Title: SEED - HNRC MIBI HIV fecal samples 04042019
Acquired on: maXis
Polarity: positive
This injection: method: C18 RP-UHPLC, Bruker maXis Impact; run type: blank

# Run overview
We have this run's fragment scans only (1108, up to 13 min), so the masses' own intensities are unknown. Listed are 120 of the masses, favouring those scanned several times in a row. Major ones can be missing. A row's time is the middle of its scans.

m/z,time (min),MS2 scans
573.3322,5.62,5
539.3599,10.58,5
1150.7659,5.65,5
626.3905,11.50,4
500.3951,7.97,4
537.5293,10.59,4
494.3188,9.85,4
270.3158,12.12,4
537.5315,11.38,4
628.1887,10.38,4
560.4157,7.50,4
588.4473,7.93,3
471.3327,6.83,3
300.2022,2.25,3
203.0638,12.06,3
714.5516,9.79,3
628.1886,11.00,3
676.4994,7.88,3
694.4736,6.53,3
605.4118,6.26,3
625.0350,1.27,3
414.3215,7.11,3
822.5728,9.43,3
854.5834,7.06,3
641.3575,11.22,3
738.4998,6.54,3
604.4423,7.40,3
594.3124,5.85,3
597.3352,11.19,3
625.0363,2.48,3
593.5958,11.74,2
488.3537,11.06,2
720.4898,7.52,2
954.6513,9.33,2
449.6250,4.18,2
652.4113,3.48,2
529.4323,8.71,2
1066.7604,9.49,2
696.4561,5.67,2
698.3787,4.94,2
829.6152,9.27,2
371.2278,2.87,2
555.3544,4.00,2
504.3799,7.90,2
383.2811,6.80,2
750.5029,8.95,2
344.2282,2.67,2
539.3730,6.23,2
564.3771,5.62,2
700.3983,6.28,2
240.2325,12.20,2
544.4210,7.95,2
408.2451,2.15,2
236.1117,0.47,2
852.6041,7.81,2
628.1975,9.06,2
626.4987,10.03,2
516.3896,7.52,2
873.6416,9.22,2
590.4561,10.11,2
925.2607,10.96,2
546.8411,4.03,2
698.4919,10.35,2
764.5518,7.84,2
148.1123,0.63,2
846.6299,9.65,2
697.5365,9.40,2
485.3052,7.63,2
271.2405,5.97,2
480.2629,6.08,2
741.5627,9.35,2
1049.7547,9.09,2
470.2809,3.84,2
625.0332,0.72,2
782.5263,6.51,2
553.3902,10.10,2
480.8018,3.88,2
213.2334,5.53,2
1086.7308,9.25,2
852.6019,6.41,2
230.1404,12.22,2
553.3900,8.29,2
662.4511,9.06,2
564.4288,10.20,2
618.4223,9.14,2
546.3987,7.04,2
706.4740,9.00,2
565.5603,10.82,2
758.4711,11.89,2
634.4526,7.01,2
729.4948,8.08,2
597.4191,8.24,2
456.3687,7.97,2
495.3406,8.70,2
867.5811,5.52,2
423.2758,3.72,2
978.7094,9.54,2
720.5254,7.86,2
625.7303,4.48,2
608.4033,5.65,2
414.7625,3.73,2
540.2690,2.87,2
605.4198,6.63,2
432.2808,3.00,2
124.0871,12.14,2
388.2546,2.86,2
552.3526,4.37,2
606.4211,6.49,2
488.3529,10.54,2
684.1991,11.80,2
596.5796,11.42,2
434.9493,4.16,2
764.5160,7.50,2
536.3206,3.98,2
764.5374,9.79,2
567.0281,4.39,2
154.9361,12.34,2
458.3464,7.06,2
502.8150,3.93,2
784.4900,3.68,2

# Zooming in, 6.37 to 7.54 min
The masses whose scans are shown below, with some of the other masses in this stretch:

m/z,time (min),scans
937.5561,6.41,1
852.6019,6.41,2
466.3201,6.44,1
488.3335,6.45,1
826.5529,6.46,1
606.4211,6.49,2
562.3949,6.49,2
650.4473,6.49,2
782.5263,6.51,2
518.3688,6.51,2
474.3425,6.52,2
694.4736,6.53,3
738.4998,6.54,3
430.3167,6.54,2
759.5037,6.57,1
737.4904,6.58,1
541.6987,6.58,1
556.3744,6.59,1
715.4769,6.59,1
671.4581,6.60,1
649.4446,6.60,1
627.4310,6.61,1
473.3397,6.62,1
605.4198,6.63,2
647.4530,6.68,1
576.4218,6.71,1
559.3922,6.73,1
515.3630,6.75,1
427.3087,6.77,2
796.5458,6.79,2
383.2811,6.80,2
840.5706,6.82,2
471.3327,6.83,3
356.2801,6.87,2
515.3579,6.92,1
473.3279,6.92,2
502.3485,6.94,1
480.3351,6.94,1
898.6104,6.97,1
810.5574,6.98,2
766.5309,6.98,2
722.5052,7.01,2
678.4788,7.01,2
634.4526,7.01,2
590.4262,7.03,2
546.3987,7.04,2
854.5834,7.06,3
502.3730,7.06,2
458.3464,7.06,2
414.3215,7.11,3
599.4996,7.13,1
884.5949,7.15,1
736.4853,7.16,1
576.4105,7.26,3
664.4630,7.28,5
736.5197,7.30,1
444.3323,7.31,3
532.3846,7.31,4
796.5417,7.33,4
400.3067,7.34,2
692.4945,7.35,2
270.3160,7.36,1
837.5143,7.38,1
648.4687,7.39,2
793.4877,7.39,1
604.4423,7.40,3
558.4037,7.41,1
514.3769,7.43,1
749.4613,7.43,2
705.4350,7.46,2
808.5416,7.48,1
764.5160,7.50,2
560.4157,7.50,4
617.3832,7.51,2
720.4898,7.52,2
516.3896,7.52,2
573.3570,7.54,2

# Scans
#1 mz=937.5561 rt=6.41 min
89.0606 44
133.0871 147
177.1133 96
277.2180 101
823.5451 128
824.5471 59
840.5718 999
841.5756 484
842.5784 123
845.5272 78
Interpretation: Tentative composition C50H81O16+. Some main peaks are unassigned, so the spectrum may be mixed.

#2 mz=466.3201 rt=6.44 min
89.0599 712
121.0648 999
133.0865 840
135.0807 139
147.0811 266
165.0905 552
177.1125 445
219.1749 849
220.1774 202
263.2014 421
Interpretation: Fragments with one fitting formula: 89.0599 C4H9O2+. Commonly read as 89.0599 (polyethylene glycol unit), though other structures fit. No formula scored well. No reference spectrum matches.

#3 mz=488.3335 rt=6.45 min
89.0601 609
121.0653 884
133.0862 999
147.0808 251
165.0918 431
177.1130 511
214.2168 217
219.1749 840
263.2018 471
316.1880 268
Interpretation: Fragments with one fitting formula: 89.0601 C4H9O2+. Commonly read as 89.0601 (polyethylene glycol unit), though other structures fit. No formula scored well. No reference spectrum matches.

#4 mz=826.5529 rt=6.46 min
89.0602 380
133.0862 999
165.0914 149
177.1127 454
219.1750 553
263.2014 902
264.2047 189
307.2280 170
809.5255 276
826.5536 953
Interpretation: C41H80NO15+; most likely C41H76O15 as [M+NH4]+. No structure assigned.
Peaks: m/z 89.0602 C4H9O2+; m/z 219.1750 C15H23O+; m/z 263.2014 C17H27O2+; m/z 307.2280 C19H31O3+; m/z 809.5255 C41H77O15+ (loss of NH3); m/z 826.5536 C41H80NO15+ (precursor)

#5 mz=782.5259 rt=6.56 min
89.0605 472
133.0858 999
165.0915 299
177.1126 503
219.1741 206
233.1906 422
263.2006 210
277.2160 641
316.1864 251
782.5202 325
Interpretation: Fragments with one fitting formula: 89.0605 C4H9O2+. Commonly read as 89.0605 (polyethylene glycol unit), though other structures fit. No formula scored well. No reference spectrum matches.

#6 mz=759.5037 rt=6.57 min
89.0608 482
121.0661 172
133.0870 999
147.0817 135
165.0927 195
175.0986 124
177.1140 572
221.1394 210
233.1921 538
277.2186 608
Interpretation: Fragments with one fitting formula: 121.0661 C8H9O+, 89.0608 C4H9O2+. Commonly read as 89.0608 (polyethylene glycol unit), though other structures fit. No formula scored well. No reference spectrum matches.

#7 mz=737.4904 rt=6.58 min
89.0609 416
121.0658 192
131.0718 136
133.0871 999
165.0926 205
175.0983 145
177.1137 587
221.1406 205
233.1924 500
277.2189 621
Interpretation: Fragments with one fitting formula: 89.0609 C4H9O2+. Commonly read as 89.0609 (polyethylene glycol unit), though other structures fit. No formula scored well. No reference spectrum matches.

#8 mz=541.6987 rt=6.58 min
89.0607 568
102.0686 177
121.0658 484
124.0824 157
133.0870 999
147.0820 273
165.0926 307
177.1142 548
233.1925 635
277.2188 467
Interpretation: Fragments with one fitting formula: 89.0607 C4H9O2+. Commonly read as 89.0607 (polyethylene glycol unit), though other structures fit. No formula scored well. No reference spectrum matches.

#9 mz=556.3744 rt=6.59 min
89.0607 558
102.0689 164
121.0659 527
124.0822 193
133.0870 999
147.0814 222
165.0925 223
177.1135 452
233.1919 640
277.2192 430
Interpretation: Fragments with one fitting formula: 89.0607 C4H9O2+. Commonly read as 89.0607 (polyethylene glycol unit), though other structures fit. No formula scored well. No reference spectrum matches.

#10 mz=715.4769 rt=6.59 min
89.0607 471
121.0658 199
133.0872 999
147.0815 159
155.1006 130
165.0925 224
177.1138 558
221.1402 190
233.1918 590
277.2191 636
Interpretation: Fragments with one fitting formula: 89.0607 C4H9O2+. Commonly read as 89.0607 (polyethylene glycol unit), though other structures fit. No formula scored well. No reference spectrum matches.

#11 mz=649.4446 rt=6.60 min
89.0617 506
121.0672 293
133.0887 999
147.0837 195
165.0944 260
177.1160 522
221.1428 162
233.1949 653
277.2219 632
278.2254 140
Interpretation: Tentative composition C34H63O11+. What was isolated is the M+2 isotope of that ion.

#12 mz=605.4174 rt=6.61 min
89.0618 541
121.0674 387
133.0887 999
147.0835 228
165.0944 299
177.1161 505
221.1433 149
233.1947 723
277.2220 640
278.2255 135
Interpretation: Tentative composition C32H59O10+. What was isolated is the M+2 isotope of that ion.

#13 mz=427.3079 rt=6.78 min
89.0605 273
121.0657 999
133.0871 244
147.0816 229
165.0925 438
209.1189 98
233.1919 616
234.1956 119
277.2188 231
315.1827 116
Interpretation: Likely CC(C)(C)CC(C)(C)c1ccc(OCCOCCOCCOCCOCCO)cc1 (C24H42O6, [M+H]+). Likely class: Benzene and substituted derivatives.
Candidates for C24H42O6 [M+H]+, with the chance of each: CC(C)(C)CC(C)(C)c1ccc(OCCOCCOCCOCCOCCO)cc1, p=0.72; CCCCCC(C)(C)c1ccc(OCCOCCOCCOCCOCCO)cc1, p=0.03; other, p=0.25
Peaks: m/z 121.0657 C8H9O+; m/z 209.1189 C12H17O3+; m/z 277.2188 C18H29O2+ from *CCOCCOc1ccc(C(C)(C)CC(C)(C)C)cc1; m/z 315.1827 C16H27O6+ from *c1ccc(OCCOCCOCCOCCOCCO)cc1

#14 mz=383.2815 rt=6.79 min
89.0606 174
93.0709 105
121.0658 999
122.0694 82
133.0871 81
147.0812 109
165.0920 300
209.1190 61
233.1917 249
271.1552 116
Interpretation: [M+H]+ of C22H38O5; best candidate, uncertain: Triton X-45(n=4), CC(C)(C)CC(C)(C)c1ccc(OCCOCCOCCOCCO)cc1.
Candidates for C22H38O5 [M+H]+, with the chance of each: Triton X-45(n=4), CC(C)(C)CC(C)(C)c1ccc(OCCOCCOCCOCCO)cc1, p=0.69; other, p=0.31
Peaks: m/z 93.0709 C7H9+; m/z 121.0658 C8H9O+; m/z 209.1190 C12H17O3+; m/z 271.1552 C14H23O5+

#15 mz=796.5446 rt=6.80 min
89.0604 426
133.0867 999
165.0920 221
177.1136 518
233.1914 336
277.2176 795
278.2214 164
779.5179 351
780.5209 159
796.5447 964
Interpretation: Tentatively Triton X-100.13, CC(C)(C)CC(C)(C)c1ccc(OCCOCCOCCOCCOCCOCCOCCOCCOCCOCCOCCOCCOCCO)cc1 or a related isomer (C40H74O14, [M+NH4]+). Likely class: Benzene and substituted derivatives.
Candidates for C40H74O14 [M+NH4]+, with the chance of each: Triton X-100.13, CC(C)(C)CC(C)(C)c1ccc(OCCOCCOCCOCCOCCOCCOCCOCCOCCOCCOCCOCCOCCO)cc1, p=0.33; CCCCCCCCc1ccc(OCCOCCOCCOCCOCCOCCOCCOCCOCCOCCOCCOCCOCCO)cc1, p=0.11; other, p=0.56
Peaks: m/z 89.0604 C4H9O2+; m/z 277.2176 C18H29O2+; m/z 779.5179 C40H75O14+ (loss of NH3); m/z 796.5447 C40H78NO14+ (precursor)

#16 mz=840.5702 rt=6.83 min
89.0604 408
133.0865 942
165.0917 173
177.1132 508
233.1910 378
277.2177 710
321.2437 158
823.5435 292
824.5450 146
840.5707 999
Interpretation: C42H82NO15+; most likely C42H78O15 as [M+NH4]+. No structure assigned.
Peaks: m/z 89.0604 C4H9O2+; m/z 277.2177 C18H29O2+; m/z 321.2437 C20H33O3+; m/z 823.5435 C42H79O15+ (loss of NH3); m/z 840.5707 C42H82NO15+ (precursor)

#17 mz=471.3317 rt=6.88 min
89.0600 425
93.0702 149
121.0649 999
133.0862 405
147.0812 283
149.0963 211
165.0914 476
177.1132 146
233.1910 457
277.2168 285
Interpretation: [M+H]+ of C26H46O7; best candidate, uncertain: CC(C)(C)CC(C)(C)c1ccc(OCCOCCOCCOCCOCCOCCO)cc1.
Candidates for C26H46O7 [M+H]+, with the chance of each: CC(C)(C)CC(C)(C)c1ccc(OCCOCCOCCOCCOCCOCCO)cc1, p=0.64; other, p=0.36
Peaks: m/z 93.0702 C7H9+; m/z 121.0649 C8H9O+; m/z 149.0963 C10H13O+; m/z 277.2168 C18H29O2+

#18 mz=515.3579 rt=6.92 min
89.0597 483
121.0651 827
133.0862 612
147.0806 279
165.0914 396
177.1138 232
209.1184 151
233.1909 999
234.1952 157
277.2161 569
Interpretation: [M+H]+ of C28H50O8; best candidate, uncertain: CC(C)(C)CC(C)(C)c1ccc(OCCOCCOCCOCCOCCOCCOCCO)cc1. Likely class: Benzene and substituted derivatives.
Candidates for C28H50O8 [M+H]+, with the chance of each: CC(C)(C)CC(C)(C)c1ccc(OCCOCCOCCOCCOCCOCCOCCO)cc1, p=0.64; CCCCCCCCc1ccc(OCCOCCOCCOCCOCCOCCOCCO)cc1, p=0.03; other, p=0.33
Peaks: m/z 121.0651 C8H9O+; m/z 209.1184 C12H17O3+; m/z 277.2161 C18H29O2+

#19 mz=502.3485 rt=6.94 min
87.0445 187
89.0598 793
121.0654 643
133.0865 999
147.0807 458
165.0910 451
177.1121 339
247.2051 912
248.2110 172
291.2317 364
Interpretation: Tentative composition C24H53ClNO7+. The call may need more than this one scan.
Peaks: m/z 87.0445 C4H7O2+; m/z 121.0654 C8H9O+; m/z 247.2051 C17H27O+

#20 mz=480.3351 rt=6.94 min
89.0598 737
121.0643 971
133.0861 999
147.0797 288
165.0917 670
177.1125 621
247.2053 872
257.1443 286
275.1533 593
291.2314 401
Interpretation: Fragments with one fitting formula: 89.0598 C4H9O2+. Commonly read as 89.0598 (polyethylene glycol unit), though other structures fit. No formula scored well. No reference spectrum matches.

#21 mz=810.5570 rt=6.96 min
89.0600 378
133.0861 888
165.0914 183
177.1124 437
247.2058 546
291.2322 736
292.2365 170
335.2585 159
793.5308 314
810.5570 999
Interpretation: Tentatively CCCCCCCCCc1ccc(OCCOCCOCCOCCOCCOCCOCCOCCOCCOCCOCCOCCOCCO)cc1 or a related isomer (C41H76O14, [M+NH4]+). A better scan would help confirm this.
Candidates for C41H76O14 [M+NH4]+, with the chance of each: CCCCCCCCCc1ccc(OCCOCCOCCOCCOCCOCCOCCOCCOCCOCCOCCOCCOCCO)cc1, p=0.31; CCC(C)CCC(CC)c1ccc(OCCOCCOCCOCCOCCOCCOCCOCCOCCOCCOCCOCCOCCO)cc1, p=0.05; CCCCCCC(C)(C)c1ccc(OCCOCCOCCOCCOCCOCCOCCOCCOCCOCCOCCOCCOCCO)cc1, p=0.04; CCCCCC(C)(CC)c1ccc(OCCOCCOCCOCCOCCOCCOCCOCCOCCOCCOCCOCCOCCO)cc1, p=0.03; other, p=0.57
Peaks: m/z 89.0600 C4H9O2+; m/z 247.2058 C17H27O+; m/z 291.2322 C19H31O2+; m/z 335.2585 C21H35O3+; m/z 793.5308 C41H77O14+ (loss of NH3); m/z 810.5570 C41H80NO14+ (precursor)

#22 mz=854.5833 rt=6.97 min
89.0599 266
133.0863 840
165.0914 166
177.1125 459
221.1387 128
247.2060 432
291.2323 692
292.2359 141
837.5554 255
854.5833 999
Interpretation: Tentatively CCCCCCCCCc1ccc(OCCOCCOCCOCCOCCOCCOCCOCCOCCOCCOCCOCCOCCOCCO)cc1 or a related isomer (C43H80O15, [M+NH4]+).
Candidates for C43H80O15 [M+NH4]+, with the chance of each: CCCCCCCCCc1ccc(OCCOCCOCCOCCOCCOCCOCCOCCOCCOCCOCCOCCOCCOCCO)cc1, p=0.41; CCCCCCC(C)(C)c1ccc(OCCOCCOCCOCCOCCOCCOCCOCCOCCOCCOCCOCCOCCOCCO)cc1, p=0.19; other, p=0.40
Peaks: m/z 89.0599 C4H9O2+; m/z 247.2060 C17H27O+; m/z 291.2323 C19H31O2+; m/z 837.5554 C43H81O15+ (loss of NH3); m/z 854.5833 C43H84NO15+ (precursor)

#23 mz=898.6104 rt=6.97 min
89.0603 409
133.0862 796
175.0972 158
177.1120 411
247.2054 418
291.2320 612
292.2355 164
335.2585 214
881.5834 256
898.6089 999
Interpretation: Tentatively CCCCCCCCCc1ccc(OCCOCCOCCOCCOCCOCCOCCOCCOCCOCCOCCOCCOCCOCCOCCO)cc1 or a related isomer (C45H84O16, [M+NH4]+). A better scan would help confirm this.
Candidates for C45H84O16 [M+NH4]+, with the chance of each: CCCCCCCCCc1ccc(OCCOCCOCCOCCOCCOCCOCCOCCOCCOCCOCCOCCOCCOCCOCCO)cc1, p=0.31; CCC(C)CCC(CC)c1ccc(OCCOCCOCCOCCOCCOCCOCCOCCOCCOCCOCCOCCOCCOCCOCCO)cc1, p=0.03; other, p=0.66
Peaks: m/z 89.0603 C4H9O2+; m/z 247.2054 C17H27O+; m/z 291.2320 C19H31O2+; m/z 335.2585 C21H35O3+; m/z 881.5834 C45H85O16+ (loss of NH3); m/z 898.6089 C45H88NO16+ (precursor)

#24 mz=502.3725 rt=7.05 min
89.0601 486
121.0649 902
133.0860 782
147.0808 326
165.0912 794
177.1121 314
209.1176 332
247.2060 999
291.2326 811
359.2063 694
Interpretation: Tentatively CCCCCCCCCc1ccc(OCCOCCOCCOCCOCCOCCO)cc1 or a related isomer (C27H48O7, [M+NH4]+).
Candidates for C27H48O7 [M+NH4]+, with the chance of each: CCCCCCCCCc1ccc(OCCOCCOCCOCCOCCOCCO)cc1, p=0.37; CCCCCCC(C)(C)c1ccc(OCCOCCOCCOCCOCCOCCO)cc1, p=0.29; CCC(C)CCC(CC)c1ccc(OCCOCCOCCOCCOCCOCCO)cc1, p=0.04; other, p=0.30
Peaks: m/z 121.0649 C8H9O+; m/z 209.1176 C12H17O3+; m/z 247.2060 C17H27O+; m/z 359.2063 C18H31O7+

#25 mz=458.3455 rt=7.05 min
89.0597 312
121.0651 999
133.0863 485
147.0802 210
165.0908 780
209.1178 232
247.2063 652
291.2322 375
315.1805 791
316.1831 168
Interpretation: Tentative composition C25H48NO6+. A better scan would help confirm this.
Candidates for C25H44O6 [M+NH4]+, with the chance of each: CCCCCCCCCc1ccc(OCCOCCOCCOCCOCCO)cc1, p=0.31; other, p=0.69
Peaks: m/z 121.0651 C8H9O+; m/z 209.1178 C12H17O3+; m/z 247.2063 C17H27O+; m/z 315.1805 C16H27O6+

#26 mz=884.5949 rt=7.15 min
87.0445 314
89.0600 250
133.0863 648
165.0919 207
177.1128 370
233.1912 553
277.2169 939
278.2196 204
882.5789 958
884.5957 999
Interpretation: Tentative composition C44H86NO16+.
Candidates for C44H82O16 [M+NH4]+, with the chance of each: CC(C)(C)CC(C)(C)c1ccc(OCCOCCOCCOCCOCCOCCOCCOCCOCCOCCOCCOCCOCCOCCOCCO)cc1, p=0.25; CCCCCCCCc1ccc(OCCOCCOCCOCCOCCOCCOCCOCCOCCOCCOCCOCCOCCOCCOCCO)cc1, p=0.12; other, p=0.63
Peaks: m/z 87.0445 C4H7O2+; m/z 89.0600 C4H9O2+; m/z 277.2169 C18H29O2+; m/z 884.5957 C44H86NO16+ (precursor)

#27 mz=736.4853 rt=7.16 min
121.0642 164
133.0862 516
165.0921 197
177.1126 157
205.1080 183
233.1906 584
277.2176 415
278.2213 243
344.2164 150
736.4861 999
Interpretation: No formula scored well. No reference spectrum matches.

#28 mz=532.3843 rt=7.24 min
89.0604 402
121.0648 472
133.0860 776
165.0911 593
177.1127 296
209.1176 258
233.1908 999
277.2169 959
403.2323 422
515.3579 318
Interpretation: Likely CC(C)(C)CC(C)(C)c1ccc(OCCOCCOCCOCCOCCOCCOCCO)cc1 (C28H50O8, [M+NH4]+).
Candidates for C28H50O8 [M+NH4]+, with the chance of each: CC(C)(C)CC(C)(C)c1ccc(OCCOCCOCCOCCOCCOCCOCCO)cc1, p=0.76; other, p=0.24
Peaks: m/z 121.0648 C8H9O+; m/z 209.1176 C12H17O3+; m/z 277.2169 C18H29O2+ from *CCOCCOc1ccc(C(C)(C)CC(C)(C)C)cc1; m/z 403.2323 C20H35O8+ from *c1ccc(OCCOCCOCCOCCOCCOCCOCCO)cc1; m/z 515.3579 C28H51O8+ (loss of NH3)

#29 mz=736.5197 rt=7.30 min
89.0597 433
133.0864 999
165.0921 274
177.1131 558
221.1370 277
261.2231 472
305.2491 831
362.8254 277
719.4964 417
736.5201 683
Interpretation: Tentative composition C38H74NO12+.
Peaks: m/z 89.0597 C4H9O2+; m/z 261.2231 C18H29O+; m/z 305.2491 C20H33O2+; m/z 719.4964 C38H71O12+ (loss of NH3); m/z 736.5201 C38H74NO12+ (precursor)

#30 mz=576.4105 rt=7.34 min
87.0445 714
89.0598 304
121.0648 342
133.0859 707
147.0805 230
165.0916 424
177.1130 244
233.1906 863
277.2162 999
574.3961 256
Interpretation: [M+NH4]+ of C30H54O9; best candidate, uncertain: Anapoe-X-114, CC(C)(C)CC(C)(C)c1ccc(OCCOCCOCCOCCOCCOCCOCCOCCO)cc1.
Candidates for C30H54O9 [M+NH4]+, with the chance of each: Anapoe-X-114, CC(C)(C)CC(C)(C)c1ccc(OCCOCCOCCOCCOCCOCCOCCOCCO)cc1, p=0.57; other, p=0.43
Peaks: m/z 87.0445 C4H7O2+; m/z 89.0598 C4H9O2+; m/z 121.0648 C8H9O+; m/z 277.2162 C18H29O2+

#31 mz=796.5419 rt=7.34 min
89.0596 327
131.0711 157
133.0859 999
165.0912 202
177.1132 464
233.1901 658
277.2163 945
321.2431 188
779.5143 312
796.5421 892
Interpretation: Tentatively Triton X-100.13, CC(C)(C)CC(C)(C)c1ccc(OCCOCCOCCOCCOCCOCCOCCOCCOCCOCCOCCOCCOCCO)cc1 or a related isomer (C40H74O14, [M+NH4]+). Likely class: Benzene and substituted derivatives.
Candidates for C40H74O14 [M+NH4]+, with the chance of each: Triton X-100.13, CC(C)(C)CC(C)(C)c1ccc(OCCOCCOCCOCCOCCOCCOCCOCCOCCOCCOCCOCCOCCO)cc1, p=0.33; CCCCCCCCc1ccc(OCCOCCOCCOCCOCCOCCOCCOCCOCCOCCOCCOCCOCCO)cc1, p=0.11; other, p=0.56
Peaks: m/z 89.0596 C4H9O2+; m/z 277.2163 C18H29O2+; m/z 321.2431 C20H33O3+; m/z 779.5143 C40H75O14+ (loss of NH3); m/z 796.5421 C40H78NO14+ (precursor)

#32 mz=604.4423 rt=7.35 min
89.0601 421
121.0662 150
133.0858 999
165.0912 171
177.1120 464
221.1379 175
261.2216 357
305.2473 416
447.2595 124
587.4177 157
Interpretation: C32H62NO9+; most likely C32H58O9 as [M+NH4]+. No structure assigned.
Candidates for C32H58O9 [M+NH4]+, with the chance of each: CCCCCCCCCCc1ccc(OCCOCCOCCOCCOCCOCCOCCOCCO)cc1 (in silico), p=0.10; other, p=0.90
Peaks: m/z 121.0662 C8H9O+; m/z 261.2216 C18H29O+; m/z 305.2473 C20H33O2+; m/z 447.2595 C22H39O9+; m/z 587.4177 C32H59O9+ (loss of NH3)

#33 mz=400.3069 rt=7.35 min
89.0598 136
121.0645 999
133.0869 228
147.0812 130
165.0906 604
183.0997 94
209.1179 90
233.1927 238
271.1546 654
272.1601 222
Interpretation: Likely Triton X-45(n=4), CC(C)(C)CC(C)(C)c1ccc(OCCOCCOCCOCCO)cc1 (C22H38O5, [M+NH4]+).
Candidates for C22H38O5 [M+NH4]+, with the chance of each: Triton X-45(n=4), CC(C)(C)CC(C)(C)c1ccc(OCCOCCOCCOCCO)cc1, p=0.71; CCCCCC(C)(C)c1ccc(OCCOCCOCCOCCO)cc1, p=0.04; other, p=0.25
Peaks: m/z 121.0645 C8H9O+; m/z 209.1179 C12H17O3+; m/z 271.1546 C14H23O5+ from *c1ccc(OCCOCCOCCOCCO)cc1

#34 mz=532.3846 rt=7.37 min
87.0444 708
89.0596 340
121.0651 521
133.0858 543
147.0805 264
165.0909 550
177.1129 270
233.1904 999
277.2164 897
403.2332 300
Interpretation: Likely CC(C)(C)CC(C)(C)c1ccc(OCCOCCOCCOCCOCCOCCOCCO)cc1 (C28H50O8, [M+NH4]+). Likely class: Benzene and substituted derivatives.
Candidates for C28H50O8 [M+NH4]+, with the chance of each: CC(C)(C)CC(C)(C)c1ccc(OCCOCCOCCOCCOCCOCCOCCO)cc1, p=0.75; other, p=0.25
Peaks: m/z 87.0444 C4H7O2+; m/z 121.0651 C8H9O+; m/z 277.2164 C18H29O2+ from *CCOCCOc1ccc(C(C)(C)CC(C)(C)C)cc1; m/z 403.2332 C20H35O8+ from *c1ccc(OCCOCCOCCOCCOCCOCCOCCO)cc1

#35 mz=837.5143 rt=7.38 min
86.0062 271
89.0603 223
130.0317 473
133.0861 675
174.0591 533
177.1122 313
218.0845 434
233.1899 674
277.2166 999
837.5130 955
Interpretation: Fragments with one fitting formula: 89.0603 C4H9O2+. Commonly read as 89.0603 (polyethylene glycol unit), though other structures fit. No formula scored well. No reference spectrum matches.

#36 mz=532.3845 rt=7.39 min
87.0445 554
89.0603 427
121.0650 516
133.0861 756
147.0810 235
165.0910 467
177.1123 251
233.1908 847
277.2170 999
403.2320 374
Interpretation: Likely CC(C)(C)CC(C)(C)c1ccc(OCCOCCOCCOCCOCCOCCOCCO)cc1 (C28H50O8, [M+NH4]+). Likely class: Benzene and substituted derivatives.
Candidates for C28H50O8 [M+NH4]+, with the chance of each: CC(C)(C)CC(C)(C)c1ccc(OCCOCCOCCOCCOCCOCCOCCO)cc1, p=0.76; other, p=0.24
Peaks: m/z 87.0445 C4H7O2+; m/z 121.0650 C8H9O+; m/z 277.2170 C18H29O2+ from *CCOCCOc1ccc(C(C)(C)CC(C)(C)C)cc1; m/z 403.2320 C20H35O8+ from *c1ccc(OCCOCCOCCOCCOCCOCCOCCO)cc1

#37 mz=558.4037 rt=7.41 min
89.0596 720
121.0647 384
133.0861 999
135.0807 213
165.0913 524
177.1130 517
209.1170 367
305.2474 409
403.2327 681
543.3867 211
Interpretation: Tentative composition C30H56NO8+. This ion alone may not settle the call.
Peaks: m/z 121.0647 C8H9O+; m/z 135.0807 C9H11O+; m/z 209.1170 C12H17O3+; m/z 305.2474 C20H33O2+; m/z 403.2327 C20H35O8+

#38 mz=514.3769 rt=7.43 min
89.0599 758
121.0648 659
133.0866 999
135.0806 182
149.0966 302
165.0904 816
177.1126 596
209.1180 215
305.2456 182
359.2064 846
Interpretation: Fragments with one fitting formula: 89.0599 C4H9O2+. Commonly read as 89.0599 (polyethylene glycol unit), though other structures fit. Tentative formulas, best first: C28H52NO7+ 0.13. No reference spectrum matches.

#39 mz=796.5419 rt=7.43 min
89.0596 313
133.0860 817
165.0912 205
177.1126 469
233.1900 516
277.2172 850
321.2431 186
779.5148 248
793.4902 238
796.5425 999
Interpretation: C40H78NO14+; most likely C40H74O14 as [M+NH4]+. No structure assigned.
Candidates for C40H74O14 [M+NH4]+, with the chance of each: Triton X-100.13, CC(C)(C)CC(C)(C)c1ccc(OCCOCCOCCOCCOCCOCCOCCOCCOCCOCCOCCOCCOCCO)cc1, p=0.27; CCCCCCCCc1ccc(OCCOCCOCCOCCOCCOCCOCCOCCOCCOCCOCCOCCOCCO)cc1, p=0.13; other, p=0.60
Peaks: m/z 89.0596 C4H9O2+; m/z 277.2172 C18H29O2+; m/z 321.2431 C20H33O3+; m/z 779.5148 C40H75O14+ (loss of NH3); m/z 796.5425 C40H78NO14+ (precursor)

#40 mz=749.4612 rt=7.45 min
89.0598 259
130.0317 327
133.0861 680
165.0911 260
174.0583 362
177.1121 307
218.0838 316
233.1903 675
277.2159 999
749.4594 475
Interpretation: Fragments with one fitting formula: 89.0598 C4H9O2+. Commonly read as 89.0598 (polyethylene glycol unit), though other structures fit. No formula scored well. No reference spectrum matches.

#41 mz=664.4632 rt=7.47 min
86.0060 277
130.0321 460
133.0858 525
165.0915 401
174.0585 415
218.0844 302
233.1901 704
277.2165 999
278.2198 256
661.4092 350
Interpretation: Tentatively Oxtoxynol-10, CC(C)(C)CC(C)(C)c1ccc(OCCOCCOCCOCCOCCOCCOCCOCCOCCOCCO)cc1 or a related isomer (C34H62O11, [M+NH4]+).
Candidates for C34H62O11 [M+NH4]+, with the chance of each: Oxtoxynol-10, CC(C)(C)CC(C)(C)c1ccc(OCCOCCOCCOCCOCCOCCOCCOCCOCCOCCO)cc1, p=0.21; CCCCCCCCc1ccc(OCCOCCOCCOCCOCCOCCOCCOCCOCCOCCO)cc1, p=0.06; CCCCCC(C)(C)c1ccc(OCCOCCOCCOCCOCCOCCOCCOCCOCCOCCO)cc1, p=0.04; other, p=0.69
Peaks: m/z 277.2165 C18H29O2+

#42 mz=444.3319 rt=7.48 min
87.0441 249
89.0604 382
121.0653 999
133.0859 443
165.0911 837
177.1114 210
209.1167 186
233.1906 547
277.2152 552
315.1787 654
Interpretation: [M+NH4]+ of C24H42O6; best candidate, uncertain: CC(C)(C)CC(C)(C)c1ccc(OCCOCCOCCOCCOCCO)cc1. Likely class: Benzene and substituted derivatives.
Candidates for C24H42O6 [M+NH4]+, with the chance of each: CC(C)(C)CC(C)(C)c1ccc(OCCOCCOCCOCCOCCO)cc1, p=0.67; CCCCCC(C)(C)c1ccc(OCCOCCOCCOCCOCCO)cc1, p=0.04; other, p=0.29
Peaks: m/z 87.0441 C4H7O2+; m/z 121.0653 C8H9O+; m/z 209.1167 C12H17O3+; m/z 315.1787 C16H27O6+

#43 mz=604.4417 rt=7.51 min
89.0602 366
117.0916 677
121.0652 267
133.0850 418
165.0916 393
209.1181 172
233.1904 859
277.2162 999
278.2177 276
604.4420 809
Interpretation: C32H62NO9+; most likely C32H58O9 as [M+NH4]+. No structure assigned. A better scan would help confirm this.
Peaks: m/z 117.0916 C6H13O2+; m/z 121.0652 C8H9O+; m/z 209.1181 C12H17O3+; m/z 277.2162 C18H29O2+; m/z 604.4420 C32H62NO9+ (precursor)

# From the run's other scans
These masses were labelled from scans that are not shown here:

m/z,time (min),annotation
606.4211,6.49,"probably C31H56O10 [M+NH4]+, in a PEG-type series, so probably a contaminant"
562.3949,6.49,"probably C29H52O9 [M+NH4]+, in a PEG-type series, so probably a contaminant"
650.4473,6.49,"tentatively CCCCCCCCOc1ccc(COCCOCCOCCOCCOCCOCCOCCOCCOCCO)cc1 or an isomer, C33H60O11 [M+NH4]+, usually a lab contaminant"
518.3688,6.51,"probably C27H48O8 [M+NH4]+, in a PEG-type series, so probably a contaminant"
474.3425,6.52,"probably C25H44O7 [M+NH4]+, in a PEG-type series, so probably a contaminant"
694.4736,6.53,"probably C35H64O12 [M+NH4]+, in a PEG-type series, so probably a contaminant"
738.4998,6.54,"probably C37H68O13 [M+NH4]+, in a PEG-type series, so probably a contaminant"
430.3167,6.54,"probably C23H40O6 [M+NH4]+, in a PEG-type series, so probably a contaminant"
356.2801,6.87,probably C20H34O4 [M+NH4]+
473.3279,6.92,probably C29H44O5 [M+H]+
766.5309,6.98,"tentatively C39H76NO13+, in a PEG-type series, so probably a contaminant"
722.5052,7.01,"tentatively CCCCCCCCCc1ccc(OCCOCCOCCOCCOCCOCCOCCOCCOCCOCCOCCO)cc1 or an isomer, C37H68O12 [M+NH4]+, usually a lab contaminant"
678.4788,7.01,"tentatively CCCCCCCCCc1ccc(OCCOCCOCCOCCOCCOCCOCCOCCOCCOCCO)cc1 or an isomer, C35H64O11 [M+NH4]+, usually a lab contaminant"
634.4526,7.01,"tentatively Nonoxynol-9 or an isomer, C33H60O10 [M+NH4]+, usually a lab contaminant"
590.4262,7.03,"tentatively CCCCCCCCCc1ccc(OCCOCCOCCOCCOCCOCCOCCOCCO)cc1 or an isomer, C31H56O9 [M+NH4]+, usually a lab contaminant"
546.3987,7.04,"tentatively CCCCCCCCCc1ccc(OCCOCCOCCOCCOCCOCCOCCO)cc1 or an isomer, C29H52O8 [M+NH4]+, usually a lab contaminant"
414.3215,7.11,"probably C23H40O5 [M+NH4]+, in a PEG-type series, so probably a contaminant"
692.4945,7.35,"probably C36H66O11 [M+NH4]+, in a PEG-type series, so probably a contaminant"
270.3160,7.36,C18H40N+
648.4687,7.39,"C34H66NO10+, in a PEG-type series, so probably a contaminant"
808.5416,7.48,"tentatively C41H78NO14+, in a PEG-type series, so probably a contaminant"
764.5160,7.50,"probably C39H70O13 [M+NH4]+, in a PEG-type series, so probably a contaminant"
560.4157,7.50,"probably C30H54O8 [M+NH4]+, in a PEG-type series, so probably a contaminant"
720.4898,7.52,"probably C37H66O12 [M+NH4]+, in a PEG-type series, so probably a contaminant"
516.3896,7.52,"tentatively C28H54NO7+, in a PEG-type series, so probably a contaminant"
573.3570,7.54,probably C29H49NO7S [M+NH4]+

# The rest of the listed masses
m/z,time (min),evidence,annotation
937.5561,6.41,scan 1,tentatively C50H81O16+ (the spectrum may be mixed)
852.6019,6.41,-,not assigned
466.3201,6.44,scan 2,not assigned
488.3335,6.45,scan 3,not assigned
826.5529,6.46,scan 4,"probably C41H76O15 [M+NH4]+, in a PEG-type series, so probably a contaminant"
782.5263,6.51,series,"probably a PEG-type polymer or detergent, one of a series 44.026 Da apart in neutral mass"
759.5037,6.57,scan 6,not assigned
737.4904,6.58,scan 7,not assigned
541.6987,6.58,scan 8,not assigned
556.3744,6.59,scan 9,not assigned
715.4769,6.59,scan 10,not assigned
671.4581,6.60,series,"probably a PEG-type polymer or detergent, one of a series 44.026 Da apart in neutral mass"
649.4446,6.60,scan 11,"perhaps an isotope peak of C34H63O11+, in a PEG-type series, so probably a contaminant"
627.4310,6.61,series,"probably a PEG-type polymer or detergent, one of a series 44.026 Da apart in neutral mass"
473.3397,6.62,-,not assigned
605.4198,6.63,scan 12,"perhaps an isotope peak of C32H59O10+, in a PEG-type series, so probably a contaminant"
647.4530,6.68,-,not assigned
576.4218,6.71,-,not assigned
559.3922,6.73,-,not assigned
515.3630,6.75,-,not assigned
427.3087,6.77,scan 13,"likely CC(C)(C)CC(C)(C)c1ccc(OCCOCCOCCOCCOCCO)cc1, C24H42O6 [M+H]+, usually a lab contaminant"
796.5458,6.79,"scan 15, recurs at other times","tentatively Triton X-100.13 or an isomer, C40H74O14 [M+NH4]+, usually a lab contaminant (perhaps background, or a peak's tail)"
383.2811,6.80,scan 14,"tentatively Triton X-45(n=4), C22H38O5 [M+H]+, usually a lab contaminant"
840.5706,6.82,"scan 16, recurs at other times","probably C42H78O15 [M+NH4]+ (perhaps background, or a peak's tail)"
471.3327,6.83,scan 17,"tentatively CC(C)(C)CC(C)(C)c1ccc(OCCOCCOCCOCCOCCOCCO)cc1, C26H46O7 [M+H]+, usually a lab contaminant"
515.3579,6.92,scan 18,"tentatively CC(C)(C)CC(C)(C)c1ccc(OCCOCCOCCOCCOCCOCCOCCO)cc1, C28H50O8 [M+H]+, usually a lab contaminant"
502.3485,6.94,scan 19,tentatively C24H53ClNO7+
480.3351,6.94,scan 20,not assigned
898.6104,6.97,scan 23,"tentatively CCCCCCCCCc1ccc(OCCOCCOCCOCCOCCOCCOCCOCCOCCOCCOCCOCCOCCOCCOCCO)cc1 or an isomer, C45H84O16 [M+NH4]+, usually a lab contaminant"
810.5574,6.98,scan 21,"tentatively CCCCCCCCCc1ccc(OCCOCCOCCOCCOCCOCCOCCOCCOCCOCCOCCOCCOCCO)cc1 or an isomer, C41H76O14 [M+NH4]+, usually a lab contaminant"
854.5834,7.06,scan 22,"tentatively CCCCCCCCCc1ccc(OCCOCCOCCOCCOCCOCCOCCOCCOCCOCCOCCOCCOCCOCCO)cc1 or an isomer, C43H80O15 [M+NH4]+, usually a lab contaminant"
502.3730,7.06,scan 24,"tentatively CCCCCCCCCc1ccc(OCCOCCOCCOCCOCCOCCO)cc1 or an isomer, C27H48O7 [M+NH4]+, usually a lab contaminant"
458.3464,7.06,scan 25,"tentatively C25H48NO6+, in a PEG-type series, so probably a contaminant"
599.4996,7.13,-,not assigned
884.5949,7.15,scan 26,tentatively C44H86NO16+
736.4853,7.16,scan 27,not assigned
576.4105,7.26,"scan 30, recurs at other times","tentatively Anapoe-X-114, C30H54O9 [M+NH4]+, usually a lab contaminant (perhaps background, or a peak's tail)"
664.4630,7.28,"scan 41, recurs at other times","tentatively Oxtoxynol-10 or an isomer, C34H62O11 [M+NH4]+, usually a lab contaminant (perhaps background, or a peak's tail)"
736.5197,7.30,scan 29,"tentatively C38H74NO12+, in a PEG-type series, so probably a contaminant"
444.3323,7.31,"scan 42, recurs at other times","tentatively CC(C)(C)CC(C)(C)c1ccc(OCCOCCOCCOCCOCCO)cc1, C24H42O6 [M+NH4]+, usually a lab contaminant (perhaps background, or a peak's tail)"
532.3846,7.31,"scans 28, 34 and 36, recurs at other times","likely CC(C)(C)CC(C)(C)c1ccc(OCCOCCOCCOCCOCCOCCOCCO)cc1, C28H50O8 [M+NH4]+, usually a lab contaminant (perhaps background, or a peak's tail)"
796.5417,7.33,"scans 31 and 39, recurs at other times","tentatively Triton X-100.13 or an isomer, C40H74O14 [M+NH4]+, usually a lab contaminant (perhaps background, or a peak's tail)"
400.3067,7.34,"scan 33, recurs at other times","likely Triton X-45(n=4), C22H38O5 [M+NH4]+, usually a lab contaminant (perhaps background, or a peak's tail)"
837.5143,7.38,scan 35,not assigned
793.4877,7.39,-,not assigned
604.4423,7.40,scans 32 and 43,"probably C32H58O9 [M+NH4]+, in a PEG-type series, so probably a contaminant"
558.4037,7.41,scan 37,tentatively C30H56NO8+
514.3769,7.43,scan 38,not assigned
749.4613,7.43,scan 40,not assigned
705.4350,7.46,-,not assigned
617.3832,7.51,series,"probably a PEG-type polymer or detergent, one of a series 44.026 Da apart in neutral mass"